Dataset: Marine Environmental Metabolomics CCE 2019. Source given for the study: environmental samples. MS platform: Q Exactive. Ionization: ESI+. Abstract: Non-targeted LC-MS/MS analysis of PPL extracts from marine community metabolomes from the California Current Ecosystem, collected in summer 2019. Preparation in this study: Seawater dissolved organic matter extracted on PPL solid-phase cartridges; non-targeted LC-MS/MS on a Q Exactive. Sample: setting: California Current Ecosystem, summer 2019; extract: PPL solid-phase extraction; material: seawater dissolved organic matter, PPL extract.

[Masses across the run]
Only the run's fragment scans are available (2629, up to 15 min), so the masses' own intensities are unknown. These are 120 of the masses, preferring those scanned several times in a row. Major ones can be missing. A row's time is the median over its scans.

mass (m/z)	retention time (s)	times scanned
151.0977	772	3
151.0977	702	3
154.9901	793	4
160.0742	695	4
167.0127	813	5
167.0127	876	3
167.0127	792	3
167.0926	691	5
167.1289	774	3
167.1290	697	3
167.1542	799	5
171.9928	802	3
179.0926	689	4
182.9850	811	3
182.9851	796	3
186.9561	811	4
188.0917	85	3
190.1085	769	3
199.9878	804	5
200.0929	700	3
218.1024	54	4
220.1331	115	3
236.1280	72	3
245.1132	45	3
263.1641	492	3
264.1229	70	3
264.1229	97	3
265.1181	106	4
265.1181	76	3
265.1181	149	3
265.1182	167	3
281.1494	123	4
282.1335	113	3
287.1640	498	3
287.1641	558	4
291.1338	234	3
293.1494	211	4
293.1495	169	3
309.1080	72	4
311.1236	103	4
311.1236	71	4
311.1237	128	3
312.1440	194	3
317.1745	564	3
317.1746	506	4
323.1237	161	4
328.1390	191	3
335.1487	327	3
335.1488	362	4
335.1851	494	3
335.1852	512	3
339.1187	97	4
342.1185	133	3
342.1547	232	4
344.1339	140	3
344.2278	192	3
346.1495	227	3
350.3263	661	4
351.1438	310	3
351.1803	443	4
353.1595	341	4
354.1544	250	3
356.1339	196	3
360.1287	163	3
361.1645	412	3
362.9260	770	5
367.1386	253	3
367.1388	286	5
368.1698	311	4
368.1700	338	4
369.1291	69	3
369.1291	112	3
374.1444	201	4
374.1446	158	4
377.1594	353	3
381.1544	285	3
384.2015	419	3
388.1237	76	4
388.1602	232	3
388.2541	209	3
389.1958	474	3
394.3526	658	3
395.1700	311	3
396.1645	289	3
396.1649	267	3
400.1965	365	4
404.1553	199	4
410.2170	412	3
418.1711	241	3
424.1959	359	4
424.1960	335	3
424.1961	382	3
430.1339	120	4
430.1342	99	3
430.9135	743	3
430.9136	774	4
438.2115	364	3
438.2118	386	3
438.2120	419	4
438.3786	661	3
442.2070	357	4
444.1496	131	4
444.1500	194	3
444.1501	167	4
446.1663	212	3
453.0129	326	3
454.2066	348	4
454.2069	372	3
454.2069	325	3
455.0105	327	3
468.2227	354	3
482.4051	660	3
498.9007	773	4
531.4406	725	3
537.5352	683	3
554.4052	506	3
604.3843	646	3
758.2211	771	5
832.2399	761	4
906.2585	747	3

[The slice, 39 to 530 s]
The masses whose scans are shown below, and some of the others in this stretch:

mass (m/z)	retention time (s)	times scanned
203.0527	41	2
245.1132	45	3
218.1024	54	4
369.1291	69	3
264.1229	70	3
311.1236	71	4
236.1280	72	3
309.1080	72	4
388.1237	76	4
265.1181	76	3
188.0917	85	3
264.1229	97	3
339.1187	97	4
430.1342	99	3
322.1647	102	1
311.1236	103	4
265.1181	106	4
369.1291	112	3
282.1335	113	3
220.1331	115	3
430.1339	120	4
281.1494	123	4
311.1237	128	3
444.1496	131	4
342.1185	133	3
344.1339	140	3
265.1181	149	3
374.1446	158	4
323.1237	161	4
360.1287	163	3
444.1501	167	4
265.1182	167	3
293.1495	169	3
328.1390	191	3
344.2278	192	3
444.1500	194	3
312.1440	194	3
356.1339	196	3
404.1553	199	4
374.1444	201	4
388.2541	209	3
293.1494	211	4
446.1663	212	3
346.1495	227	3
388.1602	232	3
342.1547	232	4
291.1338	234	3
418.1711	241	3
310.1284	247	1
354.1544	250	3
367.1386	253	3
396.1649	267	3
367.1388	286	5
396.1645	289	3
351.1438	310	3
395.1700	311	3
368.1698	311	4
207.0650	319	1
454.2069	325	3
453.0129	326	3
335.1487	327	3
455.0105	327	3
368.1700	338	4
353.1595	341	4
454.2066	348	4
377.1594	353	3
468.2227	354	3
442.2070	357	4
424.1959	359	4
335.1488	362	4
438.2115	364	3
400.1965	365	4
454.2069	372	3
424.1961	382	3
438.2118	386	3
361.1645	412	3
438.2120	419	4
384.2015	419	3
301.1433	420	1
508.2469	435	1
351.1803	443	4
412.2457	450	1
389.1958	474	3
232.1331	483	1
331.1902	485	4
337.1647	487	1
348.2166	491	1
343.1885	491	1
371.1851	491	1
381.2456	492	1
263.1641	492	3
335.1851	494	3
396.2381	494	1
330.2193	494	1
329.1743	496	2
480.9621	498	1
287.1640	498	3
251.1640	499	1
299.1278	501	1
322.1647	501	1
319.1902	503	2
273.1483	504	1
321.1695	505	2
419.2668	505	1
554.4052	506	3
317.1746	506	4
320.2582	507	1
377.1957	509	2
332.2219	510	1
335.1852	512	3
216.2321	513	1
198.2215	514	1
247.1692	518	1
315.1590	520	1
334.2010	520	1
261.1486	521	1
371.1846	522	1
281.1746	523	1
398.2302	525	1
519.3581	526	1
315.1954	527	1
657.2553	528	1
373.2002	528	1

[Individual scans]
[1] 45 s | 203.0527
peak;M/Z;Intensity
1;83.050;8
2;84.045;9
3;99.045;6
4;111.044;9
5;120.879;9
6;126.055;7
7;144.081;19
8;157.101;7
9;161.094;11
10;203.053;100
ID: Tentative composition C6H12NaO6+. The call may need more than this one scan.

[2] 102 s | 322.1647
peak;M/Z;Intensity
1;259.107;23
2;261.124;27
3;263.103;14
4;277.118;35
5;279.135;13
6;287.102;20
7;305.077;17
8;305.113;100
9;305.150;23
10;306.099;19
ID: Tentative composition C17H24NO5+. Some main peaks are unassigned, so the spectrum may be mixed.

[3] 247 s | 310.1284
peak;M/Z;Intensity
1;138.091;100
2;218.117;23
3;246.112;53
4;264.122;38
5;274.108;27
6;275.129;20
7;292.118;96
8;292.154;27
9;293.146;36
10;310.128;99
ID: The ion is C15H20NO6+.
Peak formulas, by exact mass:
310.128 C15H20NO6+ precursor
292.118 C15H18NO5+ (H2O lost)
274.108 C15H16NO4+ (2 H2O lost)
246.112 C14H16NO3+ (CH2O2 + H2O lost)
138.091 C8H12NO+

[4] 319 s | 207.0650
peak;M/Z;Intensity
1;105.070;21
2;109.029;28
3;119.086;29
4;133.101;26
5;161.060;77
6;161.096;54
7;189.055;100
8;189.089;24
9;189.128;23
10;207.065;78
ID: The ion is C11H11O4+.
Peak formulas, by exact mass:
207.065 C11H11O4+ precursor
189.055 C11H9O3+ (H2O lost)
161.060 C10H9O2+ (CH2O2 lost)
119.086 C9H11+ (C2O4 lost)
109.029 C6H5O2+ (C5H6O2 lost)
105.070 C8H9+

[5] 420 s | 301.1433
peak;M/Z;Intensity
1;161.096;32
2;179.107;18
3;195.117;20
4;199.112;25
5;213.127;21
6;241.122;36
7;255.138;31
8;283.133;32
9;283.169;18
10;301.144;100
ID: The ion is C18H21O4+.
Peak formulas, by exact mass:
301.144 C18H21O4+ precursor
283.133 C18H19O3+ (H2O lost)
213.127 C15H17O+ (C3H4O3 lost)
199.112 C14H15O+
195.117 C15H15+
179.107 C11H15O2+
161.096 C11H13O+

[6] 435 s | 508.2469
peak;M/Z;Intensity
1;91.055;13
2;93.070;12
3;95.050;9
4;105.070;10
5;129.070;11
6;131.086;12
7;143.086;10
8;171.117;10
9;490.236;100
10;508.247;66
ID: Ion C26H31FN7O3+; neutral C26H30FN7O3, RDBE 15; structure open.
Peak formulas, by exact mass:
508.247 C26H31FN7O3+ precursor
490.236 C26H29FN7O2+ (H2O lost)
171.117 C13H15+
143.086 C11H11+
131.086 C10H11+
129.070 C10H9+

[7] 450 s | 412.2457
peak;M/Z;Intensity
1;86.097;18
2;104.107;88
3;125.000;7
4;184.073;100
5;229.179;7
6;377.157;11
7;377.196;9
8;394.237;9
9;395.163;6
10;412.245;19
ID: [M+H]+ of LPC 10:0, C18H38NO7P (rule-based lipid annotation).
Peak formulas, by exact mass:
412.245 C18H39NO7P+ precursor
394.237 C18H37NO6P+ (H2O lost)
229.179 C13H25O3+
184.073 C5H15NO4P+
125.000 C2H6O4P+
104.107 C5H14NO+
86.097 C5H12N+

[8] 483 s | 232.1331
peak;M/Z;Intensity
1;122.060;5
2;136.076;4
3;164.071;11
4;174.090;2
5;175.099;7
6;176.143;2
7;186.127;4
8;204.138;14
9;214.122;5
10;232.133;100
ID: The ion is C14H18NO2+.
Peak formulas, by exact mass:
232.133 C14H18NO2+ precursor
214.122 C14H16NO+ (H2O lost)
204.138 C13H18NO+ (CO lost)
176.143 C12H18N+ (C2O2 lost)
175.099 C11H13NO+•
164.071 C9H10NO2+ (C5H8 lost)
136.076 C8H10NO+ (C6H8O lost)
122.060 C7H8NO+

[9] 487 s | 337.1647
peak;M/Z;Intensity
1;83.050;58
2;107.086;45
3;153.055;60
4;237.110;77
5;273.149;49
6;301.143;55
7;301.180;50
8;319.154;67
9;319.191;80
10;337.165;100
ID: The ion is C18H25O6+.
Peak formulas, by exact mass:
337.165 C18H25O6+ precursor
301.143 C18H21O4+ (2 H2O lost)
273.149 C17H21O3+ (CH2O2 + H2O lost)
153.055 C8H9O3+
107.086 C8H11+
83.050 C5H7O+

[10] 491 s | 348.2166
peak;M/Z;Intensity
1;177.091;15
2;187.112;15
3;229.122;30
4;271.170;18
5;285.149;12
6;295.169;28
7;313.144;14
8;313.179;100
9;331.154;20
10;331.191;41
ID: C20H30NO4+; most likely C20H26O4 as [M+NH4]+. No structure assigned.
Peak formulas, by exact mass:
331.191 C20H27O4+ (NH3 lost)
295.169 C20H23O2+ (2 H2O + NH3 lost)
285.149 C18H21O3+
271.170 C18H23O2+ (C2H7NO2 lost)
229.122 C15H17O2+
187.112 C13H15O+
177.091 C11H13O2+

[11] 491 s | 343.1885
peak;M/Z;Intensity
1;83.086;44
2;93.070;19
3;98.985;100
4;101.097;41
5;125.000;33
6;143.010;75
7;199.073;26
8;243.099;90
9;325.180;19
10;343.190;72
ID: [M+H]+ of C14H31O7P; a weak lead is bis(2-butoxyethyl) 2-hydroxyethyl phosphate, CCCCOCCOP(=O)(OCCO)OCCOCCCC or something close to it.
Peak formulas, by exact mass:
343.190 C14H32O7P+ precursor
243.099 C8H20O6P+
199.073 C6H16O5P+
143.010 C2H8O5P+
125.000 C2H6O4P+
101.097 C6H13O+
98.985 H4O4P+
93.070 C7H9+
83.086 C6H11+
Candidates for C14H31O7P [M+H]+, with the chance of each:
23% bis(2-butoxyethyl) 2-hydroxyethyl phosphate, CCCCOCCOP(=O)(OCCO)OCCOCCCC
77% none of these

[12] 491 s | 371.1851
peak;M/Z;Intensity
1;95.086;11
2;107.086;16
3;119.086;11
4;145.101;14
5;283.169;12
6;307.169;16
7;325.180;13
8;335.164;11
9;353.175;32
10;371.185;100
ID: The ion is C22H27O5+.
Peak formulas, by exact mass:
371.185 C22H27O5+ precursor
353.175 C22H25O4+ (H2O lost)
335.164 C22H23O3+ (2 H2O lost)
325.180 C21H25O3+ (CH2O2 lost)
283.169 C19H23O2+ (C3H4O3 lost)
119.086 C9H11+
107.086 C8H11+
95.086 C7H11+

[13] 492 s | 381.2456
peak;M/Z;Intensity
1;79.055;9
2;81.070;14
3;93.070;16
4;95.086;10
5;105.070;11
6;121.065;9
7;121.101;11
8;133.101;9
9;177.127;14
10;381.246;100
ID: The ion is best explained as C22H37O3S+.
Peak formulas, by exact mass:
381.246 C22H37O3S+ precursor
177.127 C12H17O+
121.101 C9H13+
121.065 C8H9O+
105.070 C8H9+
95.086 C7H11+
93.070 C7H9+
81.070 C6H9+
79.055 C6H7+

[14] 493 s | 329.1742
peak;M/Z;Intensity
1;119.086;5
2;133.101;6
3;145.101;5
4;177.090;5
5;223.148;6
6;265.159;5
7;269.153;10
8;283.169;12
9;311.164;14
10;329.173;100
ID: Mass differences fit H2O to 311.164, CH2O2 to 283.169, C2H4O2 to 269.153, CH2O2 + H2O to 265.159. By mass alone: 119.086 C9H11+.

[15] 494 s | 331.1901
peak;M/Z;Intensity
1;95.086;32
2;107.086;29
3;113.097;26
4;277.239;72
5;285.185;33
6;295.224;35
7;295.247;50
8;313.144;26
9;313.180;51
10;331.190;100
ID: The ion is C20H27O4+.
Peak formulas, by exact mass:
331.190 C20H27O4+ precursor
313.180 C20H25O3+ (H2O lost)
285.185 C19H25O2+ (CH2O2 lost)
113.097 C7H13O+
107.086 C8H11+
95.086 C7H11+

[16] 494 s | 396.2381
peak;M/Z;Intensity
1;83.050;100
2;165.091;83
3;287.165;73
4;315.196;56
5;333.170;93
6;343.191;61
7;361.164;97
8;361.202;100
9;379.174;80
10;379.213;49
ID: C21H34NO6+; most likely C21H30O6 as [M+NH4]+. No structure assigned.
Peak formulas, by exact mass:
379.213 C21H31O6+ (NH3 lost)
361.202 C21H29O5+ (H2O + NH3 lost)
343.191 C21H27O4+ (2 H2O + NH3 lost)
333.170 C19H25O5+
315.196 C20H27O3+
287.165 C18H23O3+
165.091 C10H13O2+
83.050 C5H7O+

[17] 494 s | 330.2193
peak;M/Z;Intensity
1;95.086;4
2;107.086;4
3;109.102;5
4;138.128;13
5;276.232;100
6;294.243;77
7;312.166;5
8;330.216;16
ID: Mass differences fit HCl to 294.243. By mass alone: 138.128 C9H16N+, 109.102 C8H13+.

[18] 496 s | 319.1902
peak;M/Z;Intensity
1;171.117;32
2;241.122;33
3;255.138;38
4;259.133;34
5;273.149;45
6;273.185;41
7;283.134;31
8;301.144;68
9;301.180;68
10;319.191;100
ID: The ion is C19H27O4+.
Peak formulas, by exact mass:
319.191 C19H27O4+ precursor
301.180 C19H25O3+ (H2O lost)
273.185 C18H25O2+ (CH2O2 lost)
273.149 C17H21O3+ (C2H6O lost)
259.133 C16H19O3+ (C3H8O lost)
255.138 C17H19O2+
241.122 C16H17O2+
171.117 C13H15+

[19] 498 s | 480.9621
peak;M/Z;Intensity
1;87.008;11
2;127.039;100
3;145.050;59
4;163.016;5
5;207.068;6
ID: By mass alone: 127.039 C6H7O3+, 87.008 C3H3O3+.

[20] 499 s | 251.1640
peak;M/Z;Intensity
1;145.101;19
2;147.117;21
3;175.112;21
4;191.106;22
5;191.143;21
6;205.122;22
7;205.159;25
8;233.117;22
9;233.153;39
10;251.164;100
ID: C15H23O3+; most likely C15H22O3 as [M+H]+. No structure assigned.
Peak formulas, by exact mass:
251.164 C15H23O3+ precursor
233.153 C15H21O2+ (H2O lost)
205.159 C14H21O+ (CH2O2 lost)
205.122 C13H17O2+ (C2H6O lost)
191.143 C13H19O+ (C2H4O2 lost)
191.106 C12H15O2+ (C3H8O lost)
175.112 C12H15O+ (C3H8O2 lost)
147.117 C11H15+

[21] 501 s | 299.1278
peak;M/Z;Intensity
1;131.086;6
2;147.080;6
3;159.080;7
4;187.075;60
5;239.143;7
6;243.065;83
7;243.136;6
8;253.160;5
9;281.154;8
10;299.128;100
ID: The ion is C18H19O4+.
Peak formulas, by exact mass:
299.128 C18H19O4+ precursor
243.065 C14H11O4+ (C4H8 lost)
187.075 C12H11O2+
159.080 C11H11O+
147.080 C10H11O+
131.086 C10H11+

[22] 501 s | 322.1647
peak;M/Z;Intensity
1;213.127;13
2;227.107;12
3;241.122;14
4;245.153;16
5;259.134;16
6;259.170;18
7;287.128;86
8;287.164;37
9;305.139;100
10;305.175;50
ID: C17H24NO5+; most likely C17H20O5 as [M+NH4]+. No structure assigned.
Peak formulas, by exact mass:
305.139 C17H21O5+ (NH3 lost)
287.128 C17H19O4+ (H2O + NH3 lost)
259.134 C16H19O3+ (CH5NO2 lost)
245.153 C16H21O2+ (CH3NO3 lost)
241.122 C16H17O2+
227.107 C15H15O2+
213.127 C15H17O+

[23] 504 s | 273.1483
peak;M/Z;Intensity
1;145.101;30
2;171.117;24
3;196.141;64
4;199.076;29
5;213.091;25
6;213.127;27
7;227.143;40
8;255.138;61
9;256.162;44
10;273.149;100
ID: The ion is C17H21O3+. Another ion of the same compound would help confirm this.
Peak formulas, by exact mass:
273.149 C17H21O3+ precursor
255.138 C17H19O2+ (H2O lost)
227.143 C16H19O+ (CH2O2 lost)
213.127 C15H17O+ (C2H4O2 lost)
213.091 C14H13O2+ (C3H8O lost)
199.076 C13H11O2+ (C4H10O lost)
171.117 C13H15+

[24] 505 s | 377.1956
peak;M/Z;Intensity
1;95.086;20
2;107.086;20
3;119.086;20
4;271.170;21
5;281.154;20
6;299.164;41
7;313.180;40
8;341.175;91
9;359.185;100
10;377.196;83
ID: C21H29O6+; most likely C21H28O6 as [M+H]+. No structure assigned.
Peak formulas, by exact mass:
377.196 C21H29O6+ precursor
313.180 C20H25O3+ (CH2O2 + H2O lost)
281.154 C19H21O2+
271.170 C18H23O2+
119.086 C9H11+
107.086 C8H11+
95.086 C7H11+

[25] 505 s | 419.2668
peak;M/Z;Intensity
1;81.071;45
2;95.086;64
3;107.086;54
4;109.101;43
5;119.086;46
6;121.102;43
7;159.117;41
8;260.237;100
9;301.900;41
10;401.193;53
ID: C20H40N2O5P+; most likely C20H39N2O5P as [M+H]+. No structure assigned. This scan alone may not settle the call.
Peak formulas, by exact mass:
159.117 C12H15+
121.102 C9H13+
119.086 C9H11+
109.101 C8H13+
107.086 C8H11+
95.086 C7H11+
81.071 C6H9+
Candidates for C20H39N2O5P [M+H]+, with the chance of each:
14% CCCCCCCC=CC=CCCC=CC(O)C(N)COP(=O)(O)OCCN (in silico)
86% none of these

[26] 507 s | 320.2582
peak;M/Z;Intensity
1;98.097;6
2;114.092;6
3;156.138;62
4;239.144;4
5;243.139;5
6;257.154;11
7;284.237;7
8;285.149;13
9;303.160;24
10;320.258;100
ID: C20H34NO2+; most likely C20H33NO2 as [M+H]+. No structure assigned.
Peak formulas, by exact mass:
320.258 C20H34NO2+ precursor
156.138 C9H18NO+
114.092 C6H12NO+
98.097 C6H12N+

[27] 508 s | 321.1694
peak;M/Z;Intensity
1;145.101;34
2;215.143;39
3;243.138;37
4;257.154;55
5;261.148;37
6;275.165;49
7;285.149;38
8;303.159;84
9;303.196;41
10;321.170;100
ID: C18H25O5+; most likely C18H24O5 as [M+H]+. No structure assigned.
Peak formulas, by exact mass:
321.170 C18H25O5+ precursor
303.159 C18H23O4+ (H2O lost)
285.149 C18H21O3+ (2 H2O lost)
275.165 C17H23O3+ (CH2O2 lost)
261.148 C16H21O3+ (C2H4O2 lost)
257.154 C17H21O2+ (CH2O2 + H2O lost)
243.138 C16H19O2+ (C2H6O3 lost)
215.143 C15H19O+

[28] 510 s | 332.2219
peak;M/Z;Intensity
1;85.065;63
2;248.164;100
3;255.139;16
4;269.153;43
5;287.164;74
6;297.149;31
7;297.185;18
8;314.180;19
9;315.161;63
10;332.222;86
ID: The ion is C20H30NO3+. This scan alone may not settle the call.
Peak formulas, by exact mass:
332.222 C20H30NO3+ precursor
297.185 C20H25O2+ (H2O + NH3 lost)
287.164 C18H23O3+ (C2H7N lost)
269.153 C18H21O2+
255.139 C17H19O2+
248.164 C15H22NO2+ (C5H8O lost)
85.065 C5H9O+

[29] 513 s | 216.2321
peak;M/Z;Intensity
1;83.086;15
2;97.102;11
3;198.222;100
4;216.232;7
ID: Tentatively the lipid SPB 13:0;O (C13H29NO, [M+H]+).
Peak formulas, by exact mass:
216.232 C13H30NO+ precursor
198.222 C13H28N+ (H2O lost)
97.102 C7H13+
83.086 C6H11+

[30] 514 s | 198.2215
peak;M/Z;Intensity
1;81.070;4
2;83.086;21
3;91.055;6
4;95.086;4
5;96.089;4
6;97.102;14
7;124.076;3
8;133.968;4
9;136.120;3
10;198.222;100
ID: The ion is C13H28N+.
Peak formulas, by exact mass:
198.222 C13H28N+ precursor
97.102 C7H13+
95.086 C7H11+
83.086 C6H11+
81.070 C6H9+

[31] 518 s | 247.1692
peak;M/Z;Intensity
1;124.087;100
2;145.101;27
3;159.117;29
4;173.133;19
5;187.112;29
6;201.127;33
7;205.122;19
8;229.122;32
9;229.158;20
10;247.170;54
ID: The ion is C16H23O2+.
Peak formulas, by exact mass:
247.170 C16H23O2+ precursor
229.158 C16H21O+ (H2O lost)
205.122 C13H17O2+ (C3H6 lost)
201.127 C14H17O+ (C2H6O lost)
187.112 C13H15O+ (C3H8O lost)
173.133 C13H17+ (C3H6O2 lost)
159.117 C12H15+ (C4H8O2 lost)

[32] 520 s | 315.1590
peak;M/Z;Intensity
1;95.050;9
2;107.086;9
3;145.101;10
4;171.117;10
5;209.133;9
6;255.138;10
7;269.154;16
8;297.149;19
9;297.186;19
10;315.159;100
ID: The ion is C19H23O4+.
Peak formulas, by exact mass:
315.159 C19H23O4+ precursor
297.149 C19H21O3+ (H2O lost)
269.154 C18H21O2+ (CH2O2 lost)
255.138 C17H19O2+ (C2H4O2 lost)
209.133 C16H17+
171.117 C13H15+
107.086 C8H11+
95.050 C6H7O+

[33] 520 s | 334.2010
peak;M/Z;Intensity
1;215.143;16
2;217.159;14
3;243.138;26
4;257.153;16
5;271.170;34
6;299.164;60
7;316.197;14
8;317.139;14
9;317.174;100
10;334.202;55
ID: C19H28NO4+; most likely C19H24O4 as [M+NH4]+. No structure assigned.

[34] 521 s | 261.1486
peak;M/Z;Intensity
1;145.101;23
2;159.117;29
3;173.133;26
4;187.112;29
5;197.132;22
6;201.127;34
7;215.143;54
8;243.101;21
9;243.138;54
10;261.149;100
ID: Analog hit: artemisinin | CC1CCC2C(C)C(=O)OC3OC4(C)CCC1C32OO4 | [M+H-2H2O]+ | delta +14.0157 | +CH2. That gives C16H21O3+. The link is tentative.
Peak formulas, by exact mass:
261.149 C16H21O3+ precursor
243.138 C16H19O2+ (H2O lost)
215.143 C15H19O+ (CH2O2 lost)
201.127 C14H17O+ (C2H4O2 lost)
197.132 C15H17+ (CH2O2 + H2O lost)
187.112 C13H15O+ (C3H6O2 lost)
173.133 C13H17+ (C3H4O3 lost)
159.117 C12H15+

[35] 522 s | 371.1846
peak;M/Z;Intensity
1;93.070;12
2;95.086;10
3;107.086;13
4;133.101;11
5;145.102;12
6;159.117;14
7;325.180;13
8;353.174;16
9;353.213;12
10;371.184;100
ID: Tentative composition C22H27O5+.
Peak formulas, by exact mass:
371.184 C22H27O5+ precursor
325.180 C21H25O3+ (CH2O2 lost)
159.117 C12H15+
107.086 C8H11+
95.086 C7H11+
93.070 C7H9+

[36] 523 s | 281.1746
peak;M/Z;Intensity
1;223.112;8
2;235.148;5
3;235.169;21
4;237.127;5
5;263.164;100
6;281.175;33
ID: C16H25O4+; most likely C16H24O4 as [M+H]+. No structure assigned.
Peak formulas, by exact mass:
281.175 C16H25O4+ precursor
263.164 C16H23O3+ (H2O lost)

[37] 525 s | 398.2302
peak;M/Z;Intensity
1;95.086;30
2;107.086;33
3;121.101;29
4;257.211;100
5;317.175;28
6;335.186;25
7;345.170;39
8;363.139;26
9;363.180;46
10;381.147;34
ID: LPE 12:0, C17H36NO7P, [M+H]+; lysophosphatidylethanolamine by its class-specific fragments.
Peak formulas, by exact mass:
257.211 C15H29O3+
121.101 C9H13+
107.086 C8H11+
95.086 C7H11+

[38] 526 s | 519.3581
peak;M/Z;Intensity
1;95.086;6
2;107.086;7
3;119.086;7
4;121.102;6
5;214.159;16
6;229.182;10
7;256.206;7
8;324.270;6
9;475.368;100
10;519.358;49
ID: Tentative composition C33H47N2O3+. This scan alone may not settle the call.
Peak formulas, by exact mass:
519.358 C33H47N2O3+ precursor
475.368 C32H47N2O+ (CO2 lost)
324.270 C23H34N+
256.206 C18H26N+
214.159 C15H20N+
121.102 C9H13+
119.086 C9H11+
107.086 C8H11+
95.086 C7H11+

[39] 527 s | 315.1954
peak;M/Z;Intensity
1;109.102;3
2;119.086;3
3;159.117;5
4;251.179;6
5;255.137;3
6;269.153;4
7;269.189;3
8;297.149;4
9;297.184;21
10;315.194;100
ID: Mass differences fit CH2O2 + H2O to 251.179. By mass alone: 159.117 C12H15+, 119.086 C9H11+, 109.102 C8H13+.

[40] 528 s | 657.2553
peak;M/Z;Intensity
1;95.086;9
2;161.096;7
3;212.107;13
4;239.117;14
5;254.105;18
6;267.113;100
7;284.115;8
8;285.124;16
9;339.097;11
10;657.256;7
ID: C35H37N4O9+; most likely C35H36N4O9 as [M+H]+. No structure assigned.
Peak formulas, by exact mass:
657.256 C35H37N4O9+ precursor
339.097 C15H17NO8+•
285.124 C16H17N2O3+
267.113 C16H15N2O2+
254.105 C15H14N2O2+•
212.107 C14H14NO+
161.096 C11H13O+
95.086 C7H11+

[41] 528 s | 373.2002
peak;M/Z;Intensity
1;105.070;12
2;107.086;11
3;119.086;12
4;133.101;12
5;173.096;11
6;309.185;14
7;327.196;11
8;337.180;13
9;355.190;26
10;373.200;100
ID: The ion is C22H29O5+.
Peak formulas, by exact mass:
373.200 C22H29O5+ precursor
337.180 C22H25O3+ (2 H2O lost)
327.196 C21H27O3+ (CH2O2 lost)
309.185 C21H25O2+ (CH2O2 + H2O lost)
173.096 C12H13O+
119.086 C9H11+
107.086 C8H11+
105.070 C8H9+

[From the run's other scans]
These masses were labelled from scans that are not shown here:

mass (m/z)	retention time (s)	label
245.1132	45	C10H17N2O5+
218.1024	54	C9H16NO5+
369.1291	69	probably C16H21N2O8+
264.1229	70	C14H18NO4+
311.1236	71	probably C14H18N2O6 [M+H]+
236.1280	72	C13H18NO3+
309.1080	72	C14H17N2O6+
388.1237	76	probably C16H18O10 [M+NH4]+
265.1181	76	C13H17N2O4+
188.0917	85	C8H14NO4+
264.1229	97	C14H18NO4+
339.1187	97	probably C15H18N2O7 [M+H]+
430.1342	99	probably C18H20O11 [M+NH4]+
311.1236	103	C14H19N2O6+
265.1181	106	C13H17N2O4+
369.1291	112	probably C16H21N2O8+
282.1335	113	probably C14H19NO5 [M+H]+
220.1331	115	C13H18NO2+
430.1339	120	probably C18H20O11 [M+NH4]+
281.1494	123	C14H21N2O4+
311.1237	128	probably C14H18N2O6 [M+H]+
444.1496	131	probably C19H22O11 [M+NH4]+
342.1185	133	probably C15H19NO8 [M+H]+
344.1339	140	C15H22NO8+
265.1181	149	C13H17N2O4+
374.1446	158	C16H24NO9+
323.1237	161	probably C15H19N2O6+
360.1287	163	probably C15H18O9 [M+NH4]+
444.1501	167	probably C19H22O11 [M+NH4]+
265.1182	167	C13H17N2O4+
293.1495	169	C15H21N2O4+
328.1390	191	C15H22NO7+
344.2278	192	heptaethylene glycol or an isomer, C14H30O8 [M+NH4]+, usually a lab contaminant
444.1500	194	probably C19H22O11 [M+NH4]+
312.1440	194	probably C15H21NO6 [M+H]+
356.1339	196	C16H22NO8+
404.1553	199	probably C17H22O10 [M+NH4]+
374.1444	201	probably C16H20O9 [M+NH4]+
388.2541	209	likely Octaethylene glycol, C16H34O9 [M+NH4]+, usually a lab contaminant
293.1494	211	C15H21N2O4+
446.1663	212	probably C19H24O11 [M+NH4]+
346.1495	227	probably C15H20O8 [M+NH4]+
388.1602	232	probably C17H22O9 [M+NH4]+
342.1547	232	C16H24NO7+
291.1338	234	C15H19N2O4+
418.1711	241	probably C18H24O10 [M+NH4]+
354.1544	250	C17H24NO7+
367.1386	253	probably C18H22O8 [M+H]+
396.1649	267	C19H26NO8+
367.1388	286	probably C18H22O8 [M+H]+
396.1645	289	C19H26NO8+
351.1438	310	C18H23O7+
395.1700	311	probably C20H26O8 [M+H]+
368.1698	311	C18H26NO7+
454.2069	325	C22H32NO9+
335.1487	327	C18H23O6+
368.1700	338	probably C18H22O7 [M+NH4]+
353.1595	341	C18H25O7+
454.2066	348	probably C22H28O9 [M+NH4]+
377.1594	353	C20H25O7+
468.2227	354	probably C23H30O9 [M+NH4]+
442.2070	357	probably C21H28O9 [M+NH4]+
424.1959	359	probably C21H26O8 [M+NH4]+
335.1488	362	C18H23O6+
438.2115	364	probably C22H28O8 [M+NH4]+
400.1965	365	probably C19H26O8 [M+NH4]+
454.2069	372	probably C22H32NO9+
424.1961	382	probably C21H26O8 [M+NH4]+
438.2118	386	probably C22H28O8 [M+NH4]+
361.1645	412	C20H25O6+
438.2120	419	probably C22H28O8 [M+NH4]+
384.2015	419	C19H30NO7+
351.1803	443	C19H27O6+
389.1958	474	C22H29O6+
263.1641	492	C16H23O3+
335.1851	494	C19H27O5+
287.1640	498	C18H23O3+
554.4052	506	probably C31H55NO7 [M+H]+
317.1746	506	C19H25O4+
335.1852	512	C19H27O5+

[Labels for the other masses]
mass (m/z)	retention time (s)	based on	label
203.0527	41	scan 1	tentatively C6H12NaO6+
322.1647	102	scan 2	tentatively C17H24NO5+ (the spectrum may be mixed)
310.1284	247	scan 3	C15H20NO6+
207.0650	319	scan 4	C11H11O4+
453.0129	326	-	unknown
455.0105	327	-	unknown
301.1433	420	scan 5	C18H21O4+
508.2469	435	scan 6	C26H31FN7O3+
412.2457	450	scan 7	LPC 10:0, C18H38NO7P [M+H]+
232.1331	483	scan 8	C14H18NO2+
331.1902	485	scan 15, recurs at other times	C20H27O4+ (perhaps background, or a peak's tail)
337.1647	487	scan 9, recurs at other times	C18H25O6+ (perhaps background, or a peak's tail)
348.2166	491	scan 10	probably C20H26O4 [M+NH4]+
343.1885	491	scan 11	tentatively bis(2-butoxyethyl) 2-hydroxyethyl phosphate or an isomer, C14H31O7P [M+H]+, usually a lab contaminant
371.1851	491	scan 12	C22H27O5+
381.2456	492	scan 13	C22H37O3S+
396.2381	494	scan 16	probably C21H30O6 [M+NH4]+
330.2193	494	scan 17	unknown
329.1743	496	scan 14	unknown
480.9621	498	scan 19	unknown
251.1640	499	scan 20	probably C15H22O3 [M+H]+
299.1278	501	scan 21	C18H19O4+
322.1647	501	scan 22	probably C17H20O5 [M+NH4]+
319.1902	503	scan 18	C19H27O4+
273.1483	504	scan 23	probably C17H21O3+
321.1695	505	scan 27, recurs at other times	probably C18H24O5 [M+H]+ (perhaps background, or a peak's tail)
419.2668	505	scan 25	probably C20H39N2O5P [M+H]+
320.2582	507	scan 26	probably C20H33NO2 [M+H]+
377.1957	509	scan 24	probably C21H28O6 [M+H]+
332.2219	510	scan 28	probably C20H30NO3+
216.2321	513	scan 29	tentatively SPB 13:0;O, C13H29NO [M+H]+
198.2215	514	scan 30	C13H28N+
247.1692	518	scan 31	C16H23O2+
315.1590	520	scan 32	C19H23O4+
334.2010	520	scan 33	probably C19H24O4 [M+NH4]+
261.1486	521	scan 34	C16H21O3+
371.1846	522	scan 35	tentatively C22H27O5+
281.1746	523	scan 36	probably C16H24O4 [M+H]+
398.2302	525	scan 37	LPE 12:0, C17H36NO7P [M+H]+
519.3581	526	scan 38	tentatively C33H47N2O3+
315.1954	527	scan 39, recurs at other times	unknown (perhaps background, or a peak's tail)
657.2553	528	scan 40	probably C35H36N4O9 [M+H]+
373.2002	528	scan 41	C22H29O5+